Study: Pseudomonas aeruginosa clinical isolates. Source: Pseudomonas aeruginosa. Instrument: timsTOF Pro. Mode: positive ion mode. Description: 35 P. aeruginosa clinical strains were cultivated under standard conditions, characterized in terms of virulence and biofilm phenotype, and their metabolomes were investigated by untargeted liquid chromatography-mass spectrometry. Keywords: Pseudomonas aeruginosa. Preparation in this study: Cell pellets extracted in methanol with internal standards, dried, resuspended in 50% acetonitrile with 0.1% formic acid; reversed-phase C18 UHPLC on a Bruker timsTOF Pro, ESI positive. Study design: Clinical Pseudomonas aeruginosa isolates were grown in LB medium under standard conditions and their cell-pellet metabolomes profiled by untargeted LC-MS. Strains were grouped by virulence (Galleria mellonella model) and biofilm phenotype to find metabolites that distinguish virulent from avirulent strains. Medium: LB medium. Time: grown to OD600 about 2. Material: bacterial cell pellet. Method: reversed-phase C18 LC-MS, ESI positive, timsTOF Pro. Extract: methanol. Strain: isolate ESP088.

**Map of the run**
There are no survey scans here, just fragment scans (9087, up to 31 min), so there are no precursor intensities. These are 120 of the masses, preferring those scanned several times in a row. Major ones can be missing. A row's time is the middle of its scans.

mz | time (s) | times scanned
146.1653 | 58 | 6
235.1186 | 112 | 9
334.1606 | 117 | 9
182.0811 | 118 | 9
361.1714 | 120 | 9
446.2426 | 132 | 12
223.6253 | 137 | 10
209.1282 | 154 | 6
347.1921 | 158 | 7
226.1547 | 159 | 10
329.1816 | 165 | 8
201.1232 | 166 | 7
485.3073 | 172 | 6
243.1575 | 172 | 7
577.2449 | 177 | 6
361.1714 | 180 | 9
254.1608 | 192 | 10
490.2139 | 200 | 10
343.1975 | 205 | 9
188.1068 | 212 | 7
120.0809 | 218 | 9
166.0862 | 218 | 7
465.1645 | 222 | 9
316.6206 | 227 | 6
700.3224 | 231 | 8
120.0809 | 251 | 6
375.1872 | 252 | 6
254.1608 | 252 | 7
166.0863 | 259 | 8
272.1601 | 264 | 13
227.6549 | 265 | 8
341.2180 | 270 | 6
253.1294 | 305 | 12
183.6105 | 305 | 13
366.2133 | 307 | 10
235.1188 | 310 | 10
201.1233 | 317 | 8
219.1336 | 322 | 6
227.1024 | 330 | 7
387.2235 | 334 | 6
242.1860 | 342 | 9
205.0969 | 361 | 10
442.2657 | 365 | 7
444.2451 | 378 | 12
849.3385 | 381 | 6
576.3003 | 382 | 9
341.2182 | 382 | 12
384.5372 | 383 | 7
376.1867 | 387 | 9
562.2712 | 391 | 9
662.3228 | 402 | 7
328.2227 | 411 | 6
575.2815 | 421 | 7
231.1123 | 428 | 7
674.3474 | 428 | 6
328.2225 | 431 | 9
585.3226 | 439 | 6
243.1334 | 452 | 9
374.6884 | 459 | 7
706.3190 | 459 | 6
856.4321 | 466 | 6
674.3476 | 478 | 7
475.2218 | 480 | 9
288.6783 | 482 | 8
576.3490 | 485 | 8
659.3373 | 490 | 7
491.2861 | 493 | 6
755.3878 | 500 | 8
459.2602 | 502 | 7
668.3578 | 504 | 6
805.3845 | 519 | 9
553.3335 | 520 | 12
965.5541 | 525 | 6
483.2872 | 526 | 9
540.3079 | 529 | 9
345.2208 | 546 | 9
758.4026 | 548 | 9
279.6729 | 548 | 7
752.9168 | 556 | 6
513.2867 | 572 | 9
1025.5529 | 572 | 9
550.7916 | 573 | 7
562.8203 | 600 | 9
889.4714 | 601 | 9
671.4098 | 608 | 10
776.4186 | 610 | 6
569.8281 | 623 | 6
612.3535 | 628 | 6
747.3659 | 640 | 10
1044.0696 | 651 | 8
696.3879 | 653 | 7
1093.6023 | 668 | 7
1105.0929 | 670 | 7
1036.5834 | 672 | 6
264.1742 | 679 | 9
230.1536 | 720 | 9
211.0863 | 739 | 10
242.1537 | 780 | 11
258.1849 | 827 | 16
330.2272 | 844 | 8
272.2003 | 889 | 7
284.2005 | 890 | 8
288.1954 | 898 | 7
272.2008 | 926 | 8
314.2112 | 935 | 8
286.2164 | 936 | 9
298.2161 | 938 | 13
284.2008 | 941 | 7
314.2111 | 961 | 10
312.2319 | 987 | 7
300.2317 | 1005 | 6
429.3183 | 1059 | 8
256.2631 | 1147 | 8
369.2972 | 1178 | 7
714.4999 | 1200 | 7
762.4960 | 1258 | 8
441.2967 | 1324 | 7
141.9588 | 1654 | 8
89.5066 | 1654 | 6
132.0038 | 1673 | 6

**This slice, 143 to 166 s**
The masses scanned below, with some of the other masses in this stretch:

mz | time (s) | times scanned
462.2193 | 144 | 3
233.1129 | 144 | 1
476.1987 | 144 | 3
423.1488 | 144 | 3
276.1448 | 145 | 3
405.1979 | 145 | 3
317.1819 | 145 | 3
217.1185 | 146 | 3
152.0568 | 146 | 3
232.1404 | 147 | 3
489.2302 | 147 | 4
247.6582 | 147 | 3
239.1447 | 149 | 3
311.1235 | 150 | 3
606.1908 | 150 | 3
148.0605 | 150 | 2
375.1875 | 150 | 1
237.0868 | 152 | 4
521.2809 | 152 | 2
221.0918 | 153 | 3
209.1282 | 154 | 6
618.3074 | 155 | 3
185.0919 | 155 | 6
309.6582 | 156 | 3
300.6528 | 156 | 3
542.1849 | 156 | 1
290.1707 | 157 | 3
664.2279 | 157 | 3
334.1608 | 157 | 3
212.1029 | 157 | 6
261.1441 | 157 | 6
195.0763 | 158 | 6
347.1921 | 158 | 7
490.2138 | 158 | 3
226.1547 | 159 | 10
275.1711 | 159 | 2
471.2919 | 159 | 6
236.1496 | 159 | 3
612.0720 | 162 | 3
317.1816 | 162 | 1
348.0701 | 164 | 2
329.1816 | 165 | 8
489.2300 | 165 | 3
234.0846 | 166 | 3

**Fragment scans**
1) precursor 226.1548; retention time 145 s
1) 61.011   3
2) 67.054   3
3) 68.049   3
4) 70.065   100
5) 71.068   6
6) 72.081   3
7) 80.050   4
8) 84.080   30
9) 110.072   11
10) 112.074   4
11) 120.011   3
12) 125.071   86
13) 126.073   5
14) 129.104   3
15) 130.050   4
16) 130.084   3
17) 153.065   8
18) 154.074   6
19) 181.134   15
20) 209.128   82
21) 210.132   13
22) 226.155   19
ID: Fragment formulas: 125.071 C6H9N2O+, 70.065 C4H8N+. Likely formula C11H19N3O2 ([M+H]+, ion C11H20N3O2+). Class: Carboxylic acids and derivatives.

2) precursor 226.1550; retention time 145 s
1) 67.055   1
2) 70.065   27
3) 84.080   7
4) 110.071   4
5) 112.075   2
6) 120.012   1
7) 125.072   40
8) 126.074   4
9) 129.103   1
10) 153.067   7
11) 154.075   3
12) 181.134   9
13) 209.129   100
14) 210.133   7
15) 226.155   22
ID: Fragment formulas: 209.129 C11H17N2O2+, 181.134 C10H17N2O+, 153.067 C7H9N2O2+, 125.072 C6H9N2O+, 84.080 C5H10N+, 70.065 C4H8N+. Likely formula C11H19N3O2 ([M+H]+, ion C11H20N3O2+). Class: Carboxylic acids and derivatives.

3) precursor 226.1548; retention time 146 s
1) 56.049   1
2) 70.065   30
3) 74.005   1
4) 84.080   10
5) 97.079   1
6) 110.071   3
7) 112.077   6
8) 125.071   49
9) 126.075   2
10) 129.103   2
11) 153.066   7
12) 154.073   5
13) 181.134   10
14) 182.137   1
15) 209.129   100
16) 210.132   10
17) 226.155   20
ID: Peaks explained: 209.129 C11H17N2O2+, 125.071 C6H9N2O+, 84.080 C5H10N+, 70.065 C4H8N+. Likely formula C11H19N3O2 ([M+H]+, ion C11H20N3O2+).

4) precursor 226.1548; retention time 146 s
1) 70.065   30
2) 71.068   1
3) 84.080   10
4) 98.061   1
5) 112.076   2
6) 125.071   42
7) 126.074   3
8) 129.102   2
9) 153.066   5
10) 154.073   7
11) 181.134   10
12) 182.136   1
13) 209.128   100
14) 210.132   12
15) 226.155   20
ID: Peaks explained: 209.128 C11H17N2O2+, 181.134 C10H17N2O+, 153.066 C7H9N2O2+, 125.071 C6H9N2O+, 84.080 C5H10N+, 70.065 C4H8N+. Likely formula C11H19N3O2 ([M+H]+, ion C11H20N3O2+).

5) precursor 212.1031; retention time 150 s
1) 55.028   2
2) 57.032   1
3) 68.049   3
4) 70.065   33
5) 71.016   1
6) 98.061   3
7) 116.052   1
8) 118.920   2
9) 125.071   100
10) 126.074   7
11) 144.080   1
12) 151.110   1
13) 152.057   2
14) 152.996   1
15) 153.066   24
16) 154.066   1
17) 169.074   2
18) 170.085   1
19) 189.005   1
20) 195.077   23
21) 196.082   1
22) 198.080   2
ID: Fragments: 125.071 C6H9N2O+, 70.065 C4H8N+. Likely formula C9H13N3O3 ([M+H]+, ion C9H14N3O3+). Class: Carboxylic acids and derivatives.
Structure candidates for C9H13N3O3 [M+H]+, most likely first:
  NC(=O)CC1NC(=O)C2CCCN2C1=O (in silico): 0.12
  not listed: 0.88

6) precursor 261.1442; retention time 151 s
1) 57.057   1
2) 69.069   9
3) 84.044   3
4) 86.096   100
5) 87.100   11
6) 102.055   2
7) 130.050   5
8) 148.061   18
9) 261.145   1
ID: Fragment formulas: 148.061 C5H10NO4+, 130.050 C5H8NO3+, 86.096 C5H12N+, 69.069 C5H9+. Ion formula C11H21N2O5+; adduct and structure open.

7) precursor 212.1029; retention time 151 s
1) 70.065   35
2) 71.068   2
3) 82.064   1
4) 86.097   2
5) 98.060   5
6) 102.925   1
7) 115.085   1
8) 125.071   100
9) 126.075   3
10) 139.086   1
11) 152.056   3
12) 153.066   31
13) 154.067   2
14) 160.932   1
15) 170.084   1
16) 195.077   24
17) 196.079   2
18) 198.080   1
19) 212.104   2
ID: Fragment formulas: 153.066 C7H9N2O2+, 125.071 C6H9N2O+, 70.065 C4H8N+. Likely formula C9H13N3O3 ([M+H]+, ion C9H14N3O3+).
Structure candidates for C9H13N3O3 [M+H]+, most likely first:
  NC(=O)CC1NC(=O)C2CCCN2C1=O (in silico): 0.12
  not listed: 0.88

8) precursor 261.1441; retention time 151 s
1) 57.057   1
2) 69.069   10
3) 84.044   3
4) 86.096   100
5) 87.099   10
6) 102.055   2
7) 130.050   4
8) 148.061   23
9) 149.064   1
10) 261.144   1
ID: Characteristic ions: 86.096 leucine/isoleucine immonium. Level 2: Leu-Glu | C11H20N2O5 | [M+H]+ | CC(C)CC(N)C(=O)NC(CCC(=O)O)C(=O)O Ambiguous: Isoleucylglutamate (CCC(C)C(N)C(=O)NC(CCC(=O)O)C(=O)O) fits too.

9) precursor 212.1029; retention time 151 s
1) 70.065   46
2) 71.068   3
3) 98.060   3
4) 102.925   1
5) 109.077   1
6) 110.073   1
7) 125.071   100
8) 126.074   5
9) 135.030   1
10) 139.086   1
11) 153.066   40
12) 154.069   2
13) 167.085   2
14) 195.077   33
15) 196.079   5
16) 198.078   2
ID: Assigned ions: 125.071 C6H9N2O+, 70.065 C4H8N+. Likely formula C9H13N3O3 ([M+H]+, ion C9H14N3O3+).
Structure candidates for C9H13N3O3 [M+H]+, most likely first:
  NC(=O)CC1NC(=O)C2CCCN2C1=O (in silico): 0.12
  not listed: 0.88

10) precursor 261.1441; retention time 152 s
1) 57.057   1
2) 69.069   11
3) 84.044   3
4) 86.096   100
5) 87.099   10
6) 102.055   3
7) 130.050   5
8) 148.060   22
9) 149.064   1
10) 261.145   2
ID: Neutral formula C11H20N2O5 ([M+H]+); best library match Leu-Glu, SMILES CC(C)CC(N)C(=O)NC(CCC(=O)O)C(=O)O. Ambiguous: Isoleucylglutamate (CCC(C)C(N)C(=O)NC(CCC(=O)O)C(=O)O) fits too.

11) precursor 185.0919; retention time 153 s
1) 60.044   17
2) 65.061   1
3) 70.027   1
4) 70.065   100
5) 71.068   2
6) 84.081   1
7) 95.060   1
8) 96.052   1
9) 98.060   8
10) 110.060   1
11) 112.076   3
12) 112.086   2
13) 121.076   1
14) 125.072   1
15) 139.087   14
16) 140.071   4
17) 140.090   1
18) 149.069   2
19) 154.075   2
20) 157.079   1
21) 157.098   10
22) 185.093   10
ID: Assigned ions: 70.065 C4H8N+, 60.044 C2H6NO+. Ion formula C8H13N2O3+; adduct and structure open.
Structure candidates for C8H12N2O3 [M+H]+, most likely first:
  O=C1NC(CO)C(=O)N2CCCC12: 0.47
  not listed: 0.53

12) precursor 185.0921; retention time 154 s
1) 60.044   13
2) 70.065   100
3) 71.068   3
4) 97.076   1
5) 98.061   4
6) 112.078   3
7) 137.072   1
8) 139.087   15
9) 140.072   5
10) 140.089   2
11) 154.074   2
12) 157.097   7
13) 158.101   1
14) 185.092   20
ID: Fragment formulas: 157.097 C7H13N2O2+, 139.087 C7H11N2O+, 98.061 C5H8NO+, 70.065 C4H8N+, 60.044 C2H6NO+. Ion formula C8H13N2O3+; adduct and structure open. Class: Carboxylic acids and derivatives.
Structure candidates for C8H12N2O3 [M+H]+, most likely first:
  O=C1NC(CO)C(=O)N2CCCC12: 0.47
  not listed: 0.53

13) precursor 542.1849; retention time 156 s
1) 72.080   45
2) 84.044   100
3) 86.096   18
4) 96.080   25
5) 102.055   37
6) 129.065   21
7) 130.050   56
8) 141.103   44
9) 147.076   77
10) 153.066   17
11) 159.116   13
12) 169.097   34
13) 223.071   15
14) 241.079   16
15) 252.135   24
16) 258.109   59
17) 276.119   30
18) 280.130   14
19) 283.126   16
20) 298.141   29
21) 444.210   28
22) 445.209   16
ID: Assigned ions: 258.109 C10H16N3O5+, 147.076 C5H11N2O3+, 141.103 C7H13N2O+, 130.050 C5H8NO3+, 84.044 C4H6NO+, 72.080 C4H10N+. Likely formula C18H32N5O12P ([M+H]+, ion C18H33N5O12P+).

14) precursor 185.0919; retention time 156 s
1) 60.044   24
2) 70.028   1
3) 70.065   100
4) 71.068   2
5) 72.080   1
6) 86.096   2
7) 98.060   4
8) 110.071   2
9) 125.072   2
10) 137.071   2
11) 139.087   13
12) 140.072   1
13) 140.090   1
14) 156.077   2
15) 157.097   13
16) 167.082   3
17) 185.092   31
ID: Assigned ions: 157.097 C7H13N2O2+, 139.087 C7H11N2O+, 98.060 C5H8NO+, 70.065 C4H8N+, 60.044 C2H6NO+. Ion formula C8H13N2O3+; adduct and structure open. Class: Carboxylic acids and derivatives.
Structure candidates for C8H12N2O3 [M+H]+, most likely first:
  O=C1NC(CO)C(=O)N2CCCC12: 0.47
  not listed: 0.53

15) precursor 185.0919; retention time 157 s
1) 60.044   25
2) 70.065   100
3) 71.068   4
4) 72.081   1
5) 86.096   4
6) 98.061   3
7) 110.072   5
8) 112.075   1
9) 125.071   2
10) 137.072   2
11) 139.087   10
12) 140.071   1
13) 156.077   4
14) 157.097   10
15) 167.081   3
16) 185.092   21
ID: Assigned ions: 157.097 C7H13N2O2+, 139.087 C7H11N2O+, 70.065 C4H8N+, 60.044 C2H6NO+. Ion formula C8H13N2O3+; adduct and structure open.
Structure candidates for C8H12N2O3 [M+H]+, most likely first:
  O=C1NC(CO)C(=O)N2CCCC12: 0.47
  not listed: 0.53

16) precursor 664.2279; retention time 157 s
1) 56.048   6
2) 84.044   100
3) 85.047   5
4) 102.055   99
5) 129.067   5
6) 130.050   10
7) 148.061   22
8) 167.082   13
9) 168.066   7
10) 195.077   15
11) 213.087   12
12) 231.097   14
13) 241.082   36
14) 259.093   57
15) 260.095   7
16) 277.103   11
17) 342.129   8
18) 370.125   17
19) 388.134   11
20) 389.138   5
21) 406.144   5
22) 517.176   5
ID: Fragments: 259.093 C10H15N2O6+, 241.082 C10H13N2O5+, 102.055 C4H8NO2+, 84.044 C4H6NO+. Likely formula C25H37N5O16 ([M+H]+, ion C25H38N5O16+).
Structure candidates for C25H37N5O16 [M+H]+, most likely first:
  NC(CCC(=O)O)C(=O)NC(CCC(=O)O)C(=O)NC(CCC(=O)O)C(=O)NC(CCC(=O)O)C(=O)NC(CCC(=O)O)C(=O)O (in silico): 0.12
  not listed: 0.88

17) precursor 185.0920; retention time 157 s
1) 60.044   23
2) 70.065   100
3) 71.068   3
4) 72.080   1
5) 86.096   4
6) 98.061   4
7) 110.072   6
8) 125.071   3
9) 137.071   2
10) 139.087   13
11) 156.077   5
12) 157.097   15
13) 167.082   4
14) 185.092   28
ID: Peaks explained: 157.097 C7H13N2O2+, 139.087 C7H11N2O+, 70.065 C4H8N+, 60.044 C2H6NO+. Ion formula C8H13N2O3+; adduct and structure open.
Structure candidates for C8H12N2O3 [M+H]+, most likely first:
  O=C1NC(CO)C(=O)N2CCCC12: 0.47
  not listed: 0.53

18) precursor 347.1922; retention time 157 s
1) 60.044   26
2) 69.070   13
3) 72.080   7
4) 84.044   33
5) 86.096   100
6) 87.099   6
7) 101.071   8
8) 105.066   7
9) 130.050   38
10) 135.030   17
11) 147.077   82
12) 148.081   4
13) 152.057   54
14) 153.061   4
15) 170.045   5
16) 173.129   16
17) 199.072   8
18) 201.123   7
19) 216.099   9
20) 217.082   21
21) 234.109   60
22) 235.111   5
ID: Likely formula C14H26N4O6 ([M+H]+, ion C14H27N4O6+).
Structure candidates for C14H26N4O6 [M+H]+, most likely first:
  Ile-Ser-Gln, CCC(C)C(N)C(=O)NC(CO)C(=O)NC(CCC(N)=O)C(=O)O: 0.16
  not listed: 0.84

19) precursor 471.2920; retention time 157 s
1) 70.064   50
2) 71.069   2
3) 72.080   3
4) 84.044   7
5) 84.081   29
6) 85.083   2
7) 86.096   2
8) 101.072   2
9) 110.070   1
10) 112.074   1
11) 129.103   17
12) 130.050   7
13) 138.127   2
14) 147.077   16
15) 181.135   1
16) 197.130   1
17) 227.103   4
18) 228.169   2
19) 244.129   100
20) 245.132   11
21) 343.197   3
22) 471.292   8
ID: Peaks explained: 244.129 C10H18N3O4+, 147.077 C5H11N2O3+, 130.050 C5H8NO3+, 129.103 C6H13N2O+, 84.081 C5H10N+, 70.064 C4H8N+. Ion formula C21H39N6O6+; adduct and structure open.

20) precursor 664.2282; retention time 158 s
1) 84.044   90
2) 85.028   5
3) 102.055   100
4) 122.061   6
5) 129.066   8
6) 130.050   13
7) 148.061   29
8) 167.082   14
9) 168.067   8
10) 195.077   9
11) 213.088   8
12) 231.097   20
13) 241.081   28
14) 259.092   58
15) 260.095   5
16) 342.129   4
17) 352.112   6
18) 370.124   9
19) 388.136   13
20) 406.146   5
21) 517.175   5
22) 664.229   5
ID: Fragments: 259.092 C10H15N2O6+, 102.055 C4H8NO2+, 84.044 C4H6NO+. Likely formula C25H37N5O16 ([M+H]+, ion C25H38N5O16+).
Structure candidates for C25H37N5O16 [M+H]+, most likely first:
  NC(CCC(=O)O)C(=O)NC(CCC(=O)O)C(=O)NC(CCC(=O)O)C(=O)NC(CCC(=O)O)C(=O)NC(CCC(=O)O)C(=O)O (in silico): 0.12
  not listed: 0.88

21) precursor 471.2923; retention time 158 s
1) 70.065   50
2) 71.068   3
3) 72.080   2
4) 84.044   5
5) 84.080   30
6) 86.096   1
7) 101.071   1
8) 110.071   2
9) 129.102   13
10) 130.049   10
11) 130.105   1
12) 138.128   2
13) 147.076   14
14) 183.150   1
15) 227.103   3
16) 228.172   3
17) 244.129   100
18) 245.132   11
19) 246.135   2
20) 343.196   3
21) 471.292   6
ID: Ion formula C21H39N6O6+; adduct and structure open.

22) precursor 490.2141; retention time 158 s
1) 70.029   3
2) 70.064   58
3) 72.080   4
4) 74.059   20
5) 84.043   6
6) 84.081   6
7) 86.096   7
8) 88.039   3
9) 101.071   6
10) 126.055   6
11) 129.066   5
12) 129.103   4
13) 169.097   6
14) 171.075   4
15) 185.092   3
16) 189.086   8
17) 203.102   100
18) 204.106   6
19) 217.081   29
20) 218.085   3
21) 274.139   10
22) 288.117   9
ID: Peaks explained: 217.081 C8H13N2O5+, 203.102 C8H15N2O4+, 126.055 C6H8NO2+, 86.096 C5H12N+, 74.059 C3H8NO+, 70.064 C4H8N+. Likely formula C19H31N5O10 ([M+H]+, ion C19H32N5O10+).

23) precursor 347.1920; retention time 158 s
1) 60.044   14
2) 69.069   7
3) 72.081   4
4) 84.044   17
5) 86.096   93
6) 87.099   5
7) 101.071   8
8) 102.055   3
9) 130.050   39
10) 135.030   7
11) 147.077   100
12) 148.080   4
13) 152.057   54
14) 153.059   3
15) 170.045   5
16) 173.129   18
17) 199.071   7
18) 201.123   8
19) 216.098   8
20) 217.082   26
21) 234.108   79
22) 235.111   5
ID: Fragment formulas: 234.108 C8H16N3O5+, 217.082 C8H13N2O5+, 173.129 C8H17N2O2+, 147.077 C5H11N2O3+, 130.050 C5H8NO3+, 86.096 C5H12N+. Likely formula C14H26N4O6 ([M+H]+, ion C14H27N4O6+).
Structure candidates for C14H26N4O6 [M+H]+, most likely first:
  Ile-Ser-Gln, CCC(C)C(N)C(=O)NC(CO)C(=O)NC(CCC(N)=O)C(=O)O: 0.15
  not listed: 0.85

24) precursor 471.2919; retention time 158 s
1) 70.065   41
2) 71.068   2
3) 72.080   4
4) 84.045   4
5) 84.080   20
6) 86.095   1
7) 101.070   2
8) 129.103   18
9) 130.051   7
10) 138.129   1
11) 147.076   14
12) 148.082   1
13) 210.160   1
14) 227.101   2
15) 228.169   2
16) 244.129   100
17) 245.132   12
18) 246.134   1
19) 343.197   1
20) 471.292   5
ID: Fragment formulas: 244.129 C10H18N3O4+, 84.080 C5H10N+, 70.065 C4H8N+. Ion formula C21H39N6O6+; adduct and structure open. Class: Carboxylic acids and derivatives.

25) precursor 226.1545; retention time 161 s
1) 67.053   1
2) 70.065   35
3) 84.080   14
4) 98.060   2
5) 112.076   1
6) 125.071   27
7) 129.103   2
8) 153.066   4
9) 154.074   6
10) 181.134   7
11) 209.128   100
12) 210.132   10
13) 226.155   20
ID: Assigned ions: 209.128 C11H17N2O2+, 125.071 C6H9N2O+, 70.065 C4H8N+. Likely formula C11H19N3O2 ([M+H]+, ion C11H20N3O2+).

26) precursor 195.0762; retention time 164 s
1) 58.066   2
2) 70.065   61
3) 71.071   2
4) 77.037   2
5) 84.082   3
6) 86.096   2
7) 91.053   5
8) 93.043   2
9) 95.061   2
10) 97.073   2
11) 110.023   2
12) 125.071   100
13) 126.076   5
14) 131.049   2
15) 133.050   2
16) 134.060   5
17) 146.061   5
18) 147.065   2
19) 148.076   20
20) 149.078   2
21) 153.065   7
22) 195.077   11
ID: This mass peaks at the same time as that of scan 5, and the two masses fit one molecule, C9H13N3O3, as [M+H]+ there and [M+H-NH3]+ here. The ion is then C9H11N2O3+.

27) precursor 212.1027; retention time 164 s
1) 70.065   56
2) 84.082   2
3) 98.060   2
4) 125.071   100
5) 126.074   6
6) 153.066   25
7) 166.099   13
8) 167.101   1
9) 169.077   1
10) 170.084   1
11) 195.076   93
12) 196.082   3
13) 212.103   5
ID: Fragment formulas: 195.076 C9H11N2O3+, 125.071 C6H9N2O+. Ion formula C9H14N3O3+; adduct and structure open.

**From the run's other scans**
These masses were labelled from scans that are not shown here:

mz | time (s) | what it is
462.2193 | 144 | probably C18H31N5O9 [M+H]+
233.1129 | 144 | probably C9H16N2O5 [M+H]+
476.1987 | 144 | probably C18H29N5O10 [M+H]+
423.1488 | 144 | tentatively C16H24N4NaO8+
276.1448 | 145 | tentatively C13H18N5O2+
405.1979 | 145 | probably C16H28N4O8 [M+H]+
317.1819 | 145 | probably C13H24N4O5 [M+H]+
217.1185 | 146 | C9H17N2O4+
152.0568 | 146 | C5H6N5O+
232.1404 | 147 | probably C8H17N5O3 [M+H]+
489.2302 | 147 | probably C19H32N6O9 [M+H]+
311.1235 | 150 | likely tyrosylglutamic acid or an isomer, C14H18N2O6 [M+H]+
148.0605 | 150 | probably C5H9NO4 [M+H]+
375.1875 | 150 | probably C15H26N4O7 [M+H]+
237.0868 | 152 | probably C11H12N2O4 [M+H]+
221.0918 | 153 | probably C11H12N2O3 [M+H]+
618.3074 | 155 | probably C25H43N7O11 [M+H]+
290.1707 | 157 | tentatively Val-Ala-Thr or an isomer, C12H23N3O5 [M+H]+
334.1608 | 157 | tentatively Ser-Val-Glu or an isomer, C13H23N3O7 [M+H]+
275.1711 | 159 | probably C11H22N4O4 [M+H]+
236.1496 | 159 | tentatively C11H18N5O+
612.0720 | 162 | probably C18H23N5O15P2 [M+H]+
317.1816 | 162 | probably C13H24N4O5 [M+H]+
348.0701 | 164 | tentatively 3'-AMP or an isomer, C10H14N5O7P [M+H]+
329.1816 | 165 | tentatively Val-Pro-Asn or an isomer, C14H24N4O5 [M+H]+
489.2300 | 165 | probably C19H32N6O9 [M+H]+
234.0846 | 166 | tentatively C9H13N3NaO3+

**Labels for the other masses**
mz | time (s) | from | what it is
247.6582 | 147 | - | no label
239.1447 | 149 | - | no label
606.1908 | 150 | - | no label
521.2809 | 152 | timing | probably [2M+H]+ of the molecule that gives 261.1441 (putatively Leu-Glu or an isomer)
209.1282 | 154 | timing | probably [M+H-NH3]+ of the molecule that gives 226.1547 (C11H19N3O2)
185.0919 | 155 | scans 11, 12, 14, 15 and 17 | C8H13N2O3+
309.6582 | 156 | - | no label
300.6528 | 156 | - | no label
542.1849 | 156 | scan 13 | probably C18H32N5O12P [M+H]+
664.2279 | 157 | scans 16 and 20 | probably C25H37N5O16 [M+H]+
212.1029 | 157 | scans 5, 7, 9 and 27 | probably C9H13N3O3 [M+H]+
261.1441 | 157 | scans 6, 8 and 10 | putatively Leu-Glu or an isomer, C11H20N2O5 [M+H]+
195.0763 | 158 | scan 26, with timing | probably [M+H-NH3]+ of the molecule that gives 212.1029 (C9H13N3O3)
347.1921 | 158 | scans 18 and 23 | probably C14H26N4O6 [M+H]+
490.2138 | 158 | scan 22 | probably C19H31N5O10 [M+H]+
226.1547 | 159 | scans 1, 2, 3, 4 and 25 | probably C11H19N3O2 [M+H]+
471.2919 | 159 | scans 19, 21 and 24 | C21H39N6O6+

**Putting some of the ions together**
- At 157 s, 2 masses probably come from one molecule, C9H13N3O3: 212.1029 [M+H]+ and 195.0763 [M+H-NH3]+.
- At 157 s, 2 masses probably come from one molecule, putatively Leu-Glu or an isomer (C11H20N2O5): 261.1441 [M+H]+ and 521.2809 [2M+H]+.
- At 159 s, 2 masses probably come from one molecule, C11H19N3O2: 226.1547 [M+H]+ and 209.1282 [M+H-NH3]+.